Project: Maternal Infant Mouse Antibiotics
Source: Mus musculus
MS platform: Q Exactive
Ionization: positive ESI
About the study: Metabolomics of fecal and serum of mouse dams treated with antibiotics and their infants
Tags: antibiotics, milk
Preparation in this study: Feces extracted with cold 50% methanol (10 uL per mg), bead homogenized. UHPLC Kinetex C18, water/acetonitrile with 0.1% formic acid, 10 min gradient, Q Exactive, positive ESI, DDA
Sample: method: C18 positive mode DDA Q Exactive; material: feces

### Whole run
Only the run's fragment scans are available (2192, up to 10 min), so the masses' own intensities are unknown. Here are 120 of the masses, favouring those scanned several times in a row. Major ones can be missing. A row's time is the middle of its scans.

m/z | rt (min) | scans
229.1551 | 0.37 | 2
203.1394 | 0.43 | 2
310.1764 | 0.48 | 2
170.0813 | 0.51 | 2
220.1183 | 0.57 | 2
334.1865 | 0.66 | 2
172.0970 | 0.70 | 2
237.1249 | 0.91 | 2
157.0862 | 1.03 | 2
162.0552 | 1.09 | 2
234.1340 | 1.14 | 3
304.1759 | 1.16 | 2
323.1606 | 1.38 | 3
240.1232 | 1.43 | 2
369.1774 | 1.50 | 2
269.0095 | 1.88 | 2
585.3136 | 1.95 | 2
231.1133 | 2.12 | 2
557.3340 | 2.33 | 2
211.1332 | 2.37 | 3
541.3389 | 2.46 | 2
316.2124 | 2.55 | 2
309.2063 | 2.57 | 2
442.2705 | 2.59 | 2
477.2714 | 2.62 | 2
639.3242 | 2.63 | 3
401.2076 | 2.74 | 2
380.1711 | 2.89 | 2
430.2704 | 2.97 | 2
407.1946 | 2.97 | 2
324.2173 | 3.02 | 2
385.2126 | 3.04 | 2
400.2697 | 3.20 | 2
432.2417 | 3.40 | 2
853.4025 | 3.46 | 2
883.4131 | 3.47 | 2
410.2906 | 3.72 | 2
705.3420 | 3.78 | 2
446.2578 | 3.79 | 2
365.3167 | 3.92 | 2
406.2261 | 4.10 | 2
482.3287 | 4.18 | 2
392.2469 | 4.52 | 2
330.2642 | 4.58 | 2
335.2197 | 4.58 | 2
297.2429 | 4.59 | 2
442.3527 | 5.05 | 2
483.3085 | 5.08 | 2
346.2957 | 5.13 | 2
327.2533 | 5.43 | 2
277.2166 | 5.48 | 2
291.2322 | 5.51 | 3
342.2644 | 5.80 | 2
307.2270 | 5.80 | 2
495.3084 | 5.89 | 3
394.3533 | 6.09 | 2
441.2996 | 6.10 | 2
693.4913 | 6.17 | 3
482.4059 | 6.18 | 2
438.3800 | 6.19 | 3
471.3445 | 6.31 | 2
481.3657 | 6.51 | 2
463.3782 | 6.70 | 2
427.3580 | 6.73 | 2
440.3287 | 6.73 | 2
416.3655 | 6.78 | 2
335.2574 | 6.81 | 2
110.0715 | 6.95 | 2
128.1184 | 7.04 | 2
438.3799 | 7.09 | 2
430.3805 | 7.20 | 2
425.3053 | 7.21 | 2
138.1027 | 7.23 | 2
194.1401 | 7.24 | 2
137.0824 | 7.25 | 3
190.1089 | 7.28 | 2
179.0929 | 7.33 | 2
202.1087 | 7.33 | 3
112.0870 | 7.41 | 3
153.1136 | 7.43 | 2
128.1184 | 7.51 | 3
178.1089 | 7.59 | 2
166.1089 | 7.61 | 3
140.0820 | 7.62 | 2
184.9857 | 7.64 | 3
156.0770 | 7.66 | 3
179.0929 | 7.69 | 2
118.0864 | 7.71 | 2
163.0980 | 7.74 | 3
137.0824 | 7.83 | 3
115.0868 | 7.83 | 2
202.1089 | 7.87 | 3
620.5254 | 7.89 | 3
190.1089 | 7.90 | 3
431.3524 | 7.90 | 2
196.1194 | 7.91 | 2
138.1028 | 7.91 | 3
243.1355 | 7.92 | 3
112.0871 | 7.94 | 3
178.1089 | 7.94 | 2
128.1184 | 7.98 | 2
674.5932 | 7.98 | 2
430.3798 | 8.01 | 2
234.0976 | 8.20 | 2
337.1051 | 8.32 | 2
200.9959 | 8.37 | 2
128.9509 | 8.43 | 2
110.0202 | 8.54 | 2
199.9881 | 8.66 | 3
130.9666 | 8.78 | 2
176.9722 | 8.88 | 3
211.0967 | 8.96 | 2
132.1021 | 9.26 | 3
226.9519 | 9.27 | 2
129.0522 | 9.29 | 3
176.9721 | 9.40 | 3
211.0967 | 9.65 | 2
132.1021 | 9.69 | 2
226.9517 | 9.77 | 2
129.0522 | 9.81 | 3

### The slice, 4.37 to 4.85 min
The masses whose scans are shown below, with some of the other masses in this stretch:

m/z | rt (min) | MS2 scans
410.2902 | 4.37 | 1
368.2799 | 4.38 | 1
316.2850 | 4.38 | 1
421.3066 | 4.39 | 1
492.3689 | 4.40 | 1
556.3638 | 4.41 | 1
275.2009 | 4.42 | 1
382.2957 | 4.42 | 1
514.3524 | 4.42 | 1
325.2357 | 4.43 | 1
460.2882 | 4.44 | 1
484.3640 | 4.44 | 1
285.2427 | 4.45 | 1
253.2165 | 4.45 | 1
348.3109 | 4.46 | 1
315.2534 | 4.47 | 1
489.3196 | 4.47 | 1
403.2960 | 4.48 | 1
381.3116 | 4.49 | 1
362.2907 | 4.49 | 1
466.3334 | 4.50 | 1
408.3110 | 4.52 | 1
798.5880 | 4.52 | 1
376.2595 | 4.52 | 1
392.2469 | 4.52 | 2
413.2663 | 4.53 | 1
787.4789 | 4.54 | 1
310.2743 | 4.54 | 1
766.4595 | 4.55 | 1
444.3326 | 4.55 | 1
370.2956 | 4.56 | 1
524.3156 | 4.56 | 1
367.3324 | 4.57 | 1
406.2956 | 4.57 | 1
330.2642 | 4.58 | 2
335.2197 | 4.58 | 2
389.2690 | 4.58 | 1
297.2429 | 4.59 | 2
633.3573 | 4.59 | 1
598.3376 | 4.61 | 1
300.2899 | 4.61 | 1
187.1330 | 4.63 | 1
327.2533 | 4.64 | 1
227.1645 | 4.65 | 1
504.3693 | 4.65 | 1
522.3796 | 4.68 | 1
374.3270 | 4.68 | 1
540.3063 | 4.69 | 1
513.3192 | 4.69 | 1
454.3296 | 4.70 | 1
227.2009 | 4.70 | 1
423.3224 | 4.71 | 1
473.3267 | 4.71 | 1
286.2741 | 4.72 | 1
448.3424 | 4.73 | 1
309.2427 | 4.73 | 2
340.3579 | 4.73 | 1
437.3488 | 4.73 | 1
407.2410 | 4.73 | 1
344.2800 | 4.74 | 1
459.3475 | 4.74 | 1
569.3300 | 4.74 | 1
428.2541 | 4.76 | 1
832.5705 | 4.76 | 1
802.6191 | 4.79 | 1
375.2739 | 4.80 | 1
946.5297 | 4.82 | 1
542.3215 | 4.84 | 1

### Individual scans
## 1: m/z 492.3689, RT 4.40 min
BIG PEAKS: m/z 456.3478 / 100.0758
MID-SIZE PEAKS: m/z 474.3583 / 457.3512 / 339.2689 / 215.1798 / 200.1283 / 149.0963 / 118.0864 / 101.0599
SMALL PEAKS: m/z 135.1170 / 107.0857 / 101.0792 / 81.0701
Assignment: [M+H]+ of C29H49NO5; probably Val-DCA, CC(C)C(NC(=O)CCC(C)C1CCC2C3CCC4CC(O)CCC4(C)C3CC(O)C12C)C(=O)O or a near isomer. Estimated probability 0.72. Class: Steroids and steroid derivatives.
Fragment ions:
  81.0701 C6H9+
  100.0758 C5H10NO+
  101.0599 C5H9O2+
  107.0857 C8H11+
  118.0864 C5H12NO2+
  135.1170 C10H15+
  149.0963 C10H13O+
  200.1283 C10H18NO3+
  215.1798 C16H23+
  456.3478 C29H46NO3+
  474.3583 C29H48NO4+

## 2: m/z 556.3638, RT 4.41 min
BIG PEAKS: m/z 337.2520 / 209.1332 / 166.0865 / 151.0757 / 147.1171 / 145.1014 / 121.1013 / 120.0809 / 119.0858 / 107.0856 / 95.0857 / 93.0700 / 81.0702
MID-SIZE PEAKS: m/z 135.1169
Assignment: C33H49NO6, [M+H]+: Phe-CA or an isomer (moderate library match). CC(CCC(=O)NC(Cc1ccccc1)C(=O)O)C1CCC2C3C(O)CC4CC(O)CCC4(C)C3CC(O)C12C The isomer Phe-gMCA (CC(CCC(=O)NC(Cc1ccccc1)C(=O)O)C1CCC2C3C(O)C(O)C4CC(O)CCC4(C)C3CCC12C) fits about as well.
Fragment ions:
  81.0702 C6H9+
  93.0700 C7H9+
  95.0857 C7H11+
  107.0856 C8H11+
  119.0858 C9H11+
  120.0809 C8H10N+
  135.1169 C10H15+
  145.1014 C11H13+
  147.1171 C11H15+
  166.0865 C9H12NO2+
  209.1332 C16H17+

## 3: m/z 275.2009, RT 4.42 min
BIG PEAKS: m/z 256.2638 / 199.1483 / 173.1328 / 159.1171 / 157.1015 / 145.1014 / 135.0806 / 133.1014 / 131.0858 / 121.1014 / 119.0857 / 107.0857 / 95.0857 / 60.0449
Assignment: Ion formula C18H27O2+; adduct and structure open. Estimated probability 1.00.
Fragment ions:
  95.0857 C7H11+
  107.0857 C8H11+
  119.0857 C9H11+
  131.0858 C10H11+
  133.1014 C10H13+
  135.0806 C9H11O+
  145.1014 C11H13+
  157.1015 C12H13+
  159.1171 C12H15+
  173.1328 C13H17+
  199.1483 C15H19+

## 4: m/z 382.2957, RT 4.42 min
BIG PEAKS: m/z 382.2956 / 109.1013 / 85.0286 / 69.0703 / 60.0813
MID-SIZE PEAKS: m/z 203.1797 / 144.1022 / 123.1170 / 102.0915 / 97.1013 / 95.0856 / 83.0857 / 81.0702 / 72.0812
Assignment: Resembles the [M+H]+ spectrum of CAR 18:2 (m/z 424.3421); the precursor differs by -C3H6. Formula C22H39NO4, [M+H]+. The scaffold is a hypothesis.
Fragment ions:
  60.0813 C3H10N+
  69.0703 C5H9+
  81.0702 C6H9+
  83.0857 C6H11+
  85.0286 C4H5O2+
  95.0856 C7H11+
  97.1013 C7H13+
  109.1013 C8H13+
  123.1170 C9H15+
  144.1022 C7H14NO2+
  203.1797 C15H23+
  382.2956 C22H40NO4+ precursor

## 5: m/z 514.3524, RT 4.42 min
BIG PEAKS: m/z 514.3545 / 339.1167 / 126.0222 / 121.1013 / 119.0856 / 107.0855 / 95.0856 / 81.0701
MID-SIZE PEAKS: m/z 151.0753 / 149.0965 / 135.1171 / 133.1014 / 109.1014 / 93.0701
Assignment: Elutes with scan 1, and together they fit one molecule, C29H49NO5, as [M+H]+ there and [M+Na]+ here. Going by this scan only: Tentative composition C31H48NO5+. Another ion of the same compound would help confirm this. Estimated probability 0.63.
Fragment ions:
  81.0701 C6H9+
  93.0701 C7H9+
  95.0856 C7H11+
  107.0855 C8H11+
  109.1014 C8H13+
  119.0856 C9H11+
  133.1014 C10H13+
  135.1171 C10H15+
  149.0965 C10H13O+
  151.0753 C9H11O2+
  514.3545 C31H48NO5+ precursor

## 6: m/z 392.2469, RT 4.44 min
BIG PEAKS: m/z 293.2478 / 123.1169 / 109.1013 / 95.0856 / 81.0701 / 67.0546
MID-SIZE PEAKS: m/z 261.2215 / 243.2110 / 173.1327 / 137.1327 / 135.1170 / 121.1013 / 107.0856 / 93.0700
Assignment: C19H38NO5S+; most likely C19H34O5S as [M+NH4]+. No structure assigned. Estimated probability 0.76.
Fragment ions:
  67.0546 C5H7+
  81.0701 C6H9+
  93.0700 C7H9+
  95.0856 C7H11+
  107.0856 C8H11+
  109.1013 C8H13+
  123.1169 C9H15+
  135.1170 C10H15+
  137.1327 C10H17+
  173.1327 C13H17+
  243.2110 C18H27+
  261.2215 C18H29O+
  293.2478 C19H33O2+

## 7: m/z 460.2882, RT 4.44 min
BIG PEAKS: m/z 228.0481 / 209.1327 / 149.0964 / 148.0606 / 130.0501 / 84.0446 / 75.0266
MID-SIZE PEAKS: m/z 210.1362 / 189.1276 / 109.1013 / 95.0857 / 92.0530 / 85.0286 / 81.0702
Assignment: Formula only (level 4): C27H41NO3S, [M+H]+.
Fragment ions:
  75.0266 C3H7S+
  81.0702 C6H9+
  84.0446 C4H6NO+
  85.0286 C4H5O2+
  92.0530 C3H10NS+
  95.0857 C7H11+
  109.1013 C8H13+
  130.0501 C5H8NO3+
  149.0964 C10H13O+
  189.1276 C13H17O+
  209.1327 C16H17+
  228.0481 C13H10NOS+

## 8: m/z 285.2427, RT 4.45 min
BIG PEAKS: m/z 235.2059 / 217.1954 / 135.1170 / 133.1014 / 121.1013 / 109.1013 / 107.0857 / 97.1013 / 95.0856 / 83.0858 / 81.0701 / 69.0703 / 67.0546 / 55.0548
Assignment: Ion formula C17H33O3+; adduct and structure open. Estimated probability 1.00. Class: Fatty Acyls.
Fragment ions:
  55.0548 C4H7+
  67.0546 C5H7+
  69.0703 C5H9+
  81.0701 C6H9+
  83.0858 C6H11+
  95.0856 C7H11+
  97.1013 C7H13+
  107.0857 C8H11+
  109.1013 C8H13+
  133.1014 C10H13+
  135.1170 C10H15+
  217.1954 C16H25+
  235.2059 C16H27O+

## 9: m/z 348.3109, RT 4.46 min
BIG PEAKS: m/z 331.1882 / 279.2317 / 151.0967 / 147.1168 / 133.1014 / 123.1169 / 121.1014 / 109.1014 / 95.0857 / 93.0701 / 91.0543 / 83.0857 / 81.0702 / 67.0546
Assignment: Tentative composition C19H42NO4+. Estimated probability 0.59.
Fragment ions:
  67.0546 C5H7+
  81.0702 C6H9+
  83.0857 C6H11+
  91.0543 C7H7+
  93.0701 C7H9+
  95.0857 C7H11+
  109.1014 C8H13+
  123.1169 C9H15+
  133.1014 C10H13+
  147.1168 C11H15+
  151.0967 C6H15O4+

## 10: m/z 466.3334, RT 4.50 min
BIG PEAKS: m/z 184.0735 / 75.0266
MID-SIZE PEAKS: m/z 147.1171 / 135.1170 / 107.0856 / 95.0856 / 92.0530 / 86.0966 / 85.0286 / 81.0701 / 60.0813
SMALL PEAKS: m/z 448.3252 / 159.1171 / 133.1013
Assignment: Small ions: 147.1171 C11H15+, 135.1170 C10H15+, 107.0856 C8H11+, 95.0856 C7H11+, 86.0966 C5H12N+, 85.0286 C4H5O2+, 81.0701 C6H9+, 60.0813 C3H10N+. Possible markers: 85.0286 (the acylcarnitine marker). Formula candidates: C25H49NNaO3S+ 0.22.

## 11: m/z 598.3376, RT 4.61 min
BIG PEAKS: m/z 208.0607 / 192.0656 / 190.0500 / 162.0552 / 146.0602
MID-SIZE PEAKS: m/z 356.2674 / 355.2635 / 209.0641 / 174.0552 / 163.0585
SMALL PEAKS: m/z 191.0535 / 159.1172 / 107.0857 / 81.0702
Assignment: Unassigned.

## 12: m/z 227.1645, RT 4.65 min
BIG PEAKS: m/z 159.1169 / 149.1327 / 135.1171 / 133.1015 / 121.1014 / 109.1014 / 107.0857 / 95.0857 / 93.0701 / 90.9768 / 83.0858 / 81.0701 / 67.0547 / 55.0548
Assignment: C13H23O3+; most likely C13H22O3 as [M+H]+. No structure assigned. Estimated probability 0.75.
Fragment ions:
  55.0548 C4H7+
  67.0547 C5H7+
  81.0701 C6H9+
  83.0858 C6H11+
  93.0701 C7H9+
  95.0857 C7H11+
  107.0857 C8H11+
  109.1014 C8H13+
  133.1015 C10H13+
  135.1171 C10H15+
  149.1327 C11H17+
  159.1169 C12H15+

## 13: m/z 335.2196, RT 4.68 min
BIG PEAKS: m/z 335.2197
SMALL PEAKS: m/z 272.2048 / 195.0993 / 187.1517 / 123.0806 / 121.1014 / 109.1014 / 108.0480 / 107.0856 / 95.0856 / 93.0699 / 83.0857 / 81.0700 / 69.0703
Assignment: Tentative composition C18H32NaO4+. A better scan would help confirm this. Estimated probability 0.81.
Fragment ions:
  69.0703 C5H9+
  81.0700 C6H9+
  83.0857 C6H11+
  93.0699 C7H9+
  95.0856 C7H11+
  107.0856 C8H11+
  109.1014 C8H13+
  123.0806 C8H11O+
  195.0993 C9H16NaO3+
  335.2197 C18H32NaO4+ precursor

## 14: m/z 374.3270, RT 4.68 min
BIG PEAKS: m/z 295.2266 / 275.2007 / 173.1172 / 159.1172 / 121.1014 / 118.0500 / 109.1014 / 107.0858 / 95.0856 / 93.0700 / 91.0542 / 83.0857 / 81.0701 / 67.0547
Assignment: Tentative composition C21H44NO4+. Estimated probability 0.69.
Fragment ions:
  67.0547 C5H7+
  81.0701 C6H9+
  83.0857 C6H11+
  91.0542 C7H7+
  93.0700 C7H9+
  95.0856 C7H11+
  107.0858 C8H11+
  109.1014 C8H13+
  159.1172 C12H15+
  173.1172 C9H17O3+

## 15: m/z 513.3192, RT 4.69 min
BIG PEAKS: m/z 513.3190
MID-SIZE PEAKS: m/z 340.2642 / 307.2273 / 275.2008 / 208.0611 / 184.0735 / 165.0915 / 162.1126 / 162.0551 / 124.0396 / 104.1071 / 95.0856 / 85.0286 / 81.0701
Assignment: Small ions: 165.0915 C10H13O2+, 162.1126 C7H16NO3+, 124.0396 C6H6NO2+, 104.1071 C5H14NO+, 95.0856 C7H11+, 85.0286 C4H5O2+, 81.0701 C6H9+. Possible markers: 104.1071 (choline).

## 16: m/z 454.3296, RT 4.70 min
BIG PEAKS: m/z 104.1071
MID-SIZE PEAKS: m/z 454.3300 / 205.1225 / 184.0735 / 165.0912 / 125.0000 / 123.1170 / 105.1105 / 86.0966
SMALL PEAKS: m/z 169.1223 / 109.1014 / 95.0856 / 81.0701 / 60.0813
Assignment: Probably LPC O-14:0, C22H48NO6P, as [M+H]+. Estimated probability 0.81.
Fragment ions:
  60.0813 C3H10N+
  86.0966 C5H12N+
  104.1071 C5H14NO+
  123.1170 C9H15+
  125.0000 C2H6O4P+
  165.0912 C10H13O2+
  184.0735 C5H15NO4P+
  205.1225 C13H17O2+
  454.3300 C22H49NO6P+ precursor

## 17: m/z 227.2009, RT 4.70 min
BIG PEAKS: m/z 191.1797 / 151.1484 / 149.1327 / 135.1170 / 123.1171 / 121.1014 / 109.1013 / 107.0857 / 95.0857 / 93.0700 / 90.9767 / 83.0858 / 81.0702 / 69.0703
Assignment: C14H27O2+; most likely C14H26O2 as [M+H]+. No structure assigned. Estimated probability 0.94.
Fragment ions:
  69.0703 C5H9+
  81.0702 C6H9+
  83.0858 C6H11+
  93.0700 C7H9+
  95.0857 C7H11+
  107.0857 C8H11+
  109.1013 C8H13+
  123.1171 C9H15+
  149.1327 C11H17+
  151.1484 C11H19+
  191.1797 C14H23+

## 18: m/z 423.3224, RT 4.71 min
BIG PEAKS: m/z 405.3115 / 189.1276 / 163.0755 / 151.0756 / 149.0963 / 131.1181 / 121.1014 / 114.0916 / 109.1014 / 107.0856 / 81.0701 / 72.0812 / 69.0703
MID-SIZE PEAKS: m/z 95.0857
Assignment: Ion formula C24H43N2O4+; adduct and structure open. Estimated probability 0.92.
Fragment ions:
  69.0703 C5H9+
  72.0812 C4H10N+
  81.0701 C6H9+
  95.0857 C7H11+
  107.0856 C8H11+
  109.1014 C8H13+
  114.0916 C6H12NO+
  131.1181 C6H15N2O+
  149.0963 C10H13O+
  151.0756 C9H11O2+
  163.0755 C10H11O2+
  189.1276 C13H17O+
  405.3115 C24H41N2O3+

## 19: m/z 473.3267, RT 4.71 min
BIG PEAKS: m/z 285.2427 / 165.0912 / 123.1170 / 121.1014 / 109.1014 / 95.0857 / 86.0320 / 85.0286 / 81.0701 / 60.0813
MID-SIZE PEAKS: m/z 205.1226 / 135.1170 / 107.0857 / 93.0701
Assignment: Ion formula C29H45O5+; adduct and structure open. Estimated probability 0.99.
Fragment ions:
  81.0701 C6H9+
  85.0286 C4H5O2+
  93.0701 C7H9+
  95.0857 C7H11+
  107.0857 C8H11+
  109.1014 C8H13+
  123.1170 C9H15+
  135.1170 C10H15+
  165.0912 C10H13O2+
  205.1226 C13H17O2+
  285.2427 C17H33O3+

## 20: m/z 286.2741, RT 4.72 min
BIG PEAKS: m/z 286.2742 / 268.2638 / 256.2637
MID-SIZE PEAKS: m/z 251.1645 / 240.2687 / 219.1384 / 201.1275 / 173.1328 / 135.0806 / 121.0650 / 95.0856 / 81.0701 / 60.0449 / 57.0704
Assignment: C17H36NO2+; most likely C17H35NO2 as [M+H]+. No structure assigned. Estimated probability 0.71.
Fragment ions:
  57.0704 C4H9+
  60.0449 C2H6NO+
  81.0701 C6H9+
  95.0856 C7H11+
  240.2687 C16H34N+
  256.2637 C16H34NO+
  268.2638 C17H34NO+
  286.2742 C17H36NO2+ precursor

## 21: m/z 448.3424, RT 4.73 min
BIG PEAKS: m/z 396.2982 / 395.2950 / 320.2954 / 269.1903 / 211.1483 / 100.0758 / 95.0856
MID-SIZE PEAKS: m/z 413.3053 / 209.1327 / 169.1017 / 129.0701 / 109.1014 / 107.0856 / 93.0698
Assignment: Tentative composition C27H46NO4+. Estimated probability 0.70.
Fragment ions:
  93.0698 C7H9+
  95.0856 C7H11+
  107.0856 C8H11+
  109.1014 C8H13+
  129.0701 C10H9+
  169.1017 C13H13+
  209.1327 C16H17+
  211.1483 C16H19+
  320.2954 C21H38NO+
  395.2950 C27H39O2+
  413.3053 C27H41O3+

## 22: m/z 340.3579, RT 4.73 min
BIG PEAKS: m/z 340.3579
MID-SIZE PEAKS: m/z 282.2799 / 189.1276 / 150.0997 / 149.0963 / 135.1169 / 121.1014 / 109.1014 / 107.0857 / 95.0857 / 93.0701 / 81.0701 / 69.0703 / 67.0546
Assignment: Tentative composition C22H46NO+. Estimated probability 0.53.
Candidates for C22H46NO [M]+, with the chance of each:
  CCCCCCCCCC[N+](C)(C)CCCCCCCCC(C)=O (in silico): 10%
  something else: 90%
Fragment ions:
  67.0546 C5H7+
  69.0703 C5H9+
  81.0701 C6H9+
  93.0701 C7H9+
  95.0857 C7H11+
  107.0857 C8H11+
  109.1014 C8H13+
  135.1169 C10H15+
  282.2799 C18H36NO+
  340.3579 C22H46NO+ precursor

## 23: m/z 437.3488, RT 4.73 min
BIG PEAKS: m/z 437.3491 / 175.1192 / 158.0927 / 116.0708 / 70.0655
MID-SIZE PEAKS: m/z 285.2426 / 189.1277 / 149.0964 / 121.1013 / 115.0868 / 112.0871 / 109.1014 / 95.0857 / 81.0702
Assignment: C24H45N4O3+; most likely C24H44N4O3 as [M+H]+. No structure assigned. Estimated probability 0.95. Class: Carboxylic acids and derivatives.
Fragment ions:
  70.0655 C4H8N+
  81.0702 C6H9+
  95.0857 C7H11+
  109.1014 C8H13+
  112.0871 C5H10N3+
  115.0868 C5H11N2O+
  116.0708 C5H10NO2+
  149.0964 C10H13O+
  158.0927 C6H12N3O2+
  175.1192 C6H15N4O2+
  189.1277 C13H17O+
  285.2426 C17H33O3+
  437.3491 C24H45N4O3+ precursor

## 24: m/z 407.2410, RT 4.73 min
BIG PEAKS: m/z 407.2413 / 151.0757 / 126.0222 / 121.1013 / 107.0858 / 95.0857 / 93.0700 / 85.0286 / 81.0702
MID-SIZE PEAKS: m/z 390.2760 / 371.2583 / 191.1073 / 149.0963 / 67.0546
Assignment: Small ions: 151.0757 C9H11O2+, 149.0963 C10H13O+, 107.0858 C8H11+, 95.0857 C7H11+, 93.0700 C7H9+, 85.0286 C4H5O2+, 81.0702 C6H9+, 67.0546 C5H7+.

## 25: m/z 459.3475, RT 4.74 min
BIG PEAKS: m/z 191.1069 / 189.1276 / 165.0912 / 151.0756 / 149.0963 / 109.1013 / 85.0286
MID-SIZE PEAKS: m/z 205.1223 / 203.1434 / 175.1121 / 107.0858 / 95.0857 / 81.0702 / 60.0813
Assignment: Tentative composition C29H47O4+. Estimated probability 0.84.
Fragment ions:
  81.0702 C6H9+
  85.0286 C4H5O2+
  95.0857 C7H11+
  107.0858 C8H11+
  109.1013 C8H13+
  149.0963 C10H13O+
  151.0756 C9H11O2+
  165.0912 C10H13O2+
  175.1121 C12H15O+
  189.1276 C13H17O+
  191.1069 C12H15O2+
  203.1434 C14H19O+
  205.1223 C13H17O2+

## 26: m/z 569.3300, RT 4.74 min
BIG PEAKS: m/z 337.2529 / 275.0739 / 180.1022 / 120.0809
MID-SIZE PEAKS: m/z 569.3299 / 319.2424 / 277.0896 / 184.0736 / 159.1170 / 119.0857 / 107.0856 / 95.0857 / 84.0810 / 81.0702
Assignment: Tentative composition C26H45N6O8+. The call may need more than this one scan. Estimated probability 0.59.
Fragment ions:
  81.0702 C6H9+
  84.0810 C5H10N+
  95.0857 C7H11+
  107.0856 C8H11+
  119.0857 C9H11+
  120.0809 C8H10N+
  159.1170 C12H15+
  180.1022 C10H14NO2+
  275.0739 C7H11N6O6+
  277.0896 C7H13N6O6+
  569.3299 C26H45N6O8+ precursor

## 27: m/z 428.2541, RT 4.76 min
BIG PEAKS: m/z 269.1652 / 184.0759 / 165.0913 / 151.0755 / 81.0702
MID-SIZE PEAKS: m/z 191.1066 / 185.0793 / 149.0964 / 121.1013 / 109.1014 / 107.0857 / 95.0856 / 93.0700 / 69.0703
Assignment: Small ions: 165.0913 C10H13O2+, 151.0755 C9H11O2+, 149.0964 C10H13O+, 109.1014 C8H13+, 107.0857 C8H11+, 95.0856 C7H11+, 93.0700 C7H9+, 81.0702 C6H9+, 69.0703 C5H9+. Formula candidates: C24H34N3O4+ 0.10; C20H40NNaO5P+ 0.10.

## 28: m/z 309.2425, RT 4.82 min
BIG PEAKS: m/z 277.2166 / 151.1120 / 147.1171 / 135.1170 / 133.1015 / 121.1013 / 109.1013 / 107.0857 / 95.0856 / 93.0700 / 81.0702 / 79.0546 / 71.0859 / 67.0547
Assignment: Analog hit: FA 18:1;O methyl ester | [M+H-H2O]+ | delta +13.9793 | +O -H2. That gives C19H33O3+. Suggests CH2 oxidized to a carbonyl. The link is tentative.
Fragment ions:
  67.0547 C5H7+
  71.0859 C5H11+
  79.0546 C6H7+
  81.0702 C6H9+
  93.0700 C7H9+
  95.0856 C7H11+
  107.0857 C8H11+
  109.1013 C8H13+
  133.1015 C10H13+
  135.1170 C10H15+
  147.1171 C11H15+
  151.1120 C10H15O+
  277.2166 C18H29O2+

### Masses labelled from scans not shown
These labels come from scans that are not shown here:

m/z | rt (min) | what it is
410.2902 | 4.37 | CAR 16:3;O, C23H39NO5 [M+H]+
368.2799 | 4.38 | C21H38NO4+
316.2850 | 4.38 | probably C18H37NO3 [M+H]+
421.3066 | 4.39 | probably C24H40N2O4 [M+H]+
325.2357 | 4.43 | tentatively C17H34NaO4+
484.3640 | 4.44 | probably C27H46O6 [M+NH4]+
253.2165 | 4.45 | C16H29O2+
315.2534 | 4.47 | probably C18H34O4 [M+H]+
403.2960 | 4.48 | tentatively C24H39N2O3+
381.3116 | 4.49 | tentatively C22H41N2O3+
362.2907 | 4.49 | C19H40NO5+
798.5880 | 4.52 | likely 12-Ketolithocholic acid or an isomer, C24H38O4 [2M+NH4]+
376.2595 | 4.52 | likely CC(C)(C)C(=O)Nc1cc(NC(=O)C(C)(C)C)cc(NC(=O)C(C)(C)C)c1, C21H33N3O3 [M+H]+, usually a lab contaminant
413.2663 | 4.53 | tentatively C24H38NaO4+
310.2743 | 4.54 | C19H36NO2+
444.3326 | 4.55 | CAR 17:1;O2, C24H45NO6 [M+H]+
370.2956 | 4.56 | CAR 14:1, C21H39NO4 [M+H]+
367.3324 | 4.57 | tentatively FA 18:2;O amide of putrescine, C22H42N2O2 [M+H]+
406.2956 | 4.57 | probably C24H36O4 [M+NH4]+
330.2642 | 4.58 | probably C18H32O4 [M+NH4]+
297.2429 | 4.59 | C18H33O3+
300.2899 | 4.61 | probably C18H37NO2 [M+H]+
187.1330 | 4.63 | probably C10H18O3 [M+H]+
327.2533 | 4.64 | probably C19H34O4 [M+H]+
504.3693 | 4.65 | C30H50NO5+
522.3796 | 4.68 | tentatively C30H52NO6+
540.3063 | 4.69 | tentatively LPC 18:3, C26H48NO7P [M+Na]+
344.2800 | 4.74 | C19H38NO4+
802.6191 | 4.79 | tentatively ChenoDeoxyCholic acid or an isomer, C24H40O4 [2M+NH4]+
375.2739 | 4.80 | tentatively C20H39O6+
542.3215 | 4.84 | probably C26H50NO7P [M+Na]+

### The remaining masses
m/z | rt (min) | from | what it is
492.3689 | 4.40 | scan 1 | likely Val-DCA or an isomer, C29H49NO5 [M+H]+
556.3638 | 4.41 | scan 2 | tentatively Phe-CA or an isomer, C33H49NO6 [M+H]+
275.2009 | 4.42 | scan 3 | C18H27O2+
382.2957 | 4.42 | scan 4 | probably C22H39NO4 [M+H]+
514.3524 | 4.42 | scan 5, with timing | tentatively C31H48NO5+, though it may just be [M+Na]+ of the molecule that gives 492.3689 (likely Val-DCA or an isomer)
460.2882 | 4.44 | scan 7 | probably C27H41NO3S [M+H]+
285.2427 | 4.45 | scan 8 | C17H33O3+
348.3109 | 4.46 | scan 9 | tentatively C19H42NO4+
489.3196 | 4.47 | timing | probably [M+Na]+ of the molecule that gives 484.3640 (C27H46O6)
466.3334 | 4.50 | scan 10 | unknown
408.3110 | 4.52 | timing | probably [M+NH4]+ of the molecule that gives 798.5880 (likely 12-Ketolithocholic acid or an isomer)
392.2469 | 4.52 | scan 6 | probably C19H34O5S [M+NH4]+
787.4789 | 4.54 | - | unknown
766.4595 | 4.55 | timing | probably [2M+NH4]+ of the molecule that gives 392.2469 (C19H34O5S)
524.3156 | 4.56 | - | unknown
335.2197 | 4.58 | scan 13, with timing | probably [M+Na]+ of the molecule that gives 330.2642 (C18H32O4)
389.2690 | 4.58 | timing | probably [M+H]+ of the molecule that gives 406.2956 (C24H36O4)
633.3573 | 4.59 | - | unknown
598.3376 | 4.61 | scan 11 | unknown
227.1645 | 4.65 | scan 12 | probably C13H22O3 [M+H]+
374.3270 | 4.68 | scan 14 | tentatively C21H44NO4+
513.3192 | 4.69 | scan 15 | unknown
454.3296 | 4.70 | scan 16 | likely LPC O-14:0, C22H48NO6P [M+H]+
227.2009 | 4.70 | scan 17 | probably C14H26O2 [M+H]+
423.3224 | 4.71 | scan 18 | C24H43N2O4+
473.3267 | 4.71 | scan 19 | C29H45O5+
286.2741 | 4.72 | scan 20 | probably C17H35NO2 [M+H]+
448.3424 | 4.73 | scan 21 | tentatively C27H46NO4+
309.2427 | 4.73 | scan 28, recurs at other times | C19H33O3+ (perhaps background, or a peak's tail)
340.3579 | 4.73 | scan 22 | tentatively C22H46NO+
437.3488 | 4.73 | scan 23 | probably C24H44N4O3 [M+H]+
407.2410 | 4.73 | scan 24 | unknown
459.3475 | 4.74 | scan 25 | tentatively C29H47O4+
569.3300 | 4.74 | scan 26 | tentatively C26H45N6O8+
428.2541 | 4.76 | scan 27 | unknown
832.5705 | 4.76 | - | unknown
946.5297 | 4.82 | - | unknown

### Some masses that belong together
- At 4.44 min, 2 masses probably come from one molecule, C27H46O6: 484.3640 [M+NH4]+ and 489.3196 [M+Na]+.
- At 4.52 min, 2 masses probably come from one molecule, likely 12-Ketolithocholic acid or an isomer (C24H38O4): 798.5880 [2M+NH4]+ and 408.3110 [M+NH4]+.
- At 4.52 min, 2 masses probably come from one molecule, C19H34O5S: 392.2469 [M+NH4]+ and 766.4595 [2M+NH4]+.
- At 4.57 min, 2 masses probably come from one molecule, C24H36O4: 406.2956 [M+NH4]+ and 389.2690 [M+H]+.
- At 4.58 min, 2 masses probably come from one molecule, C18H32O4: 330.2642 [M+NH4]+ and 335.2197 [M+Na]+.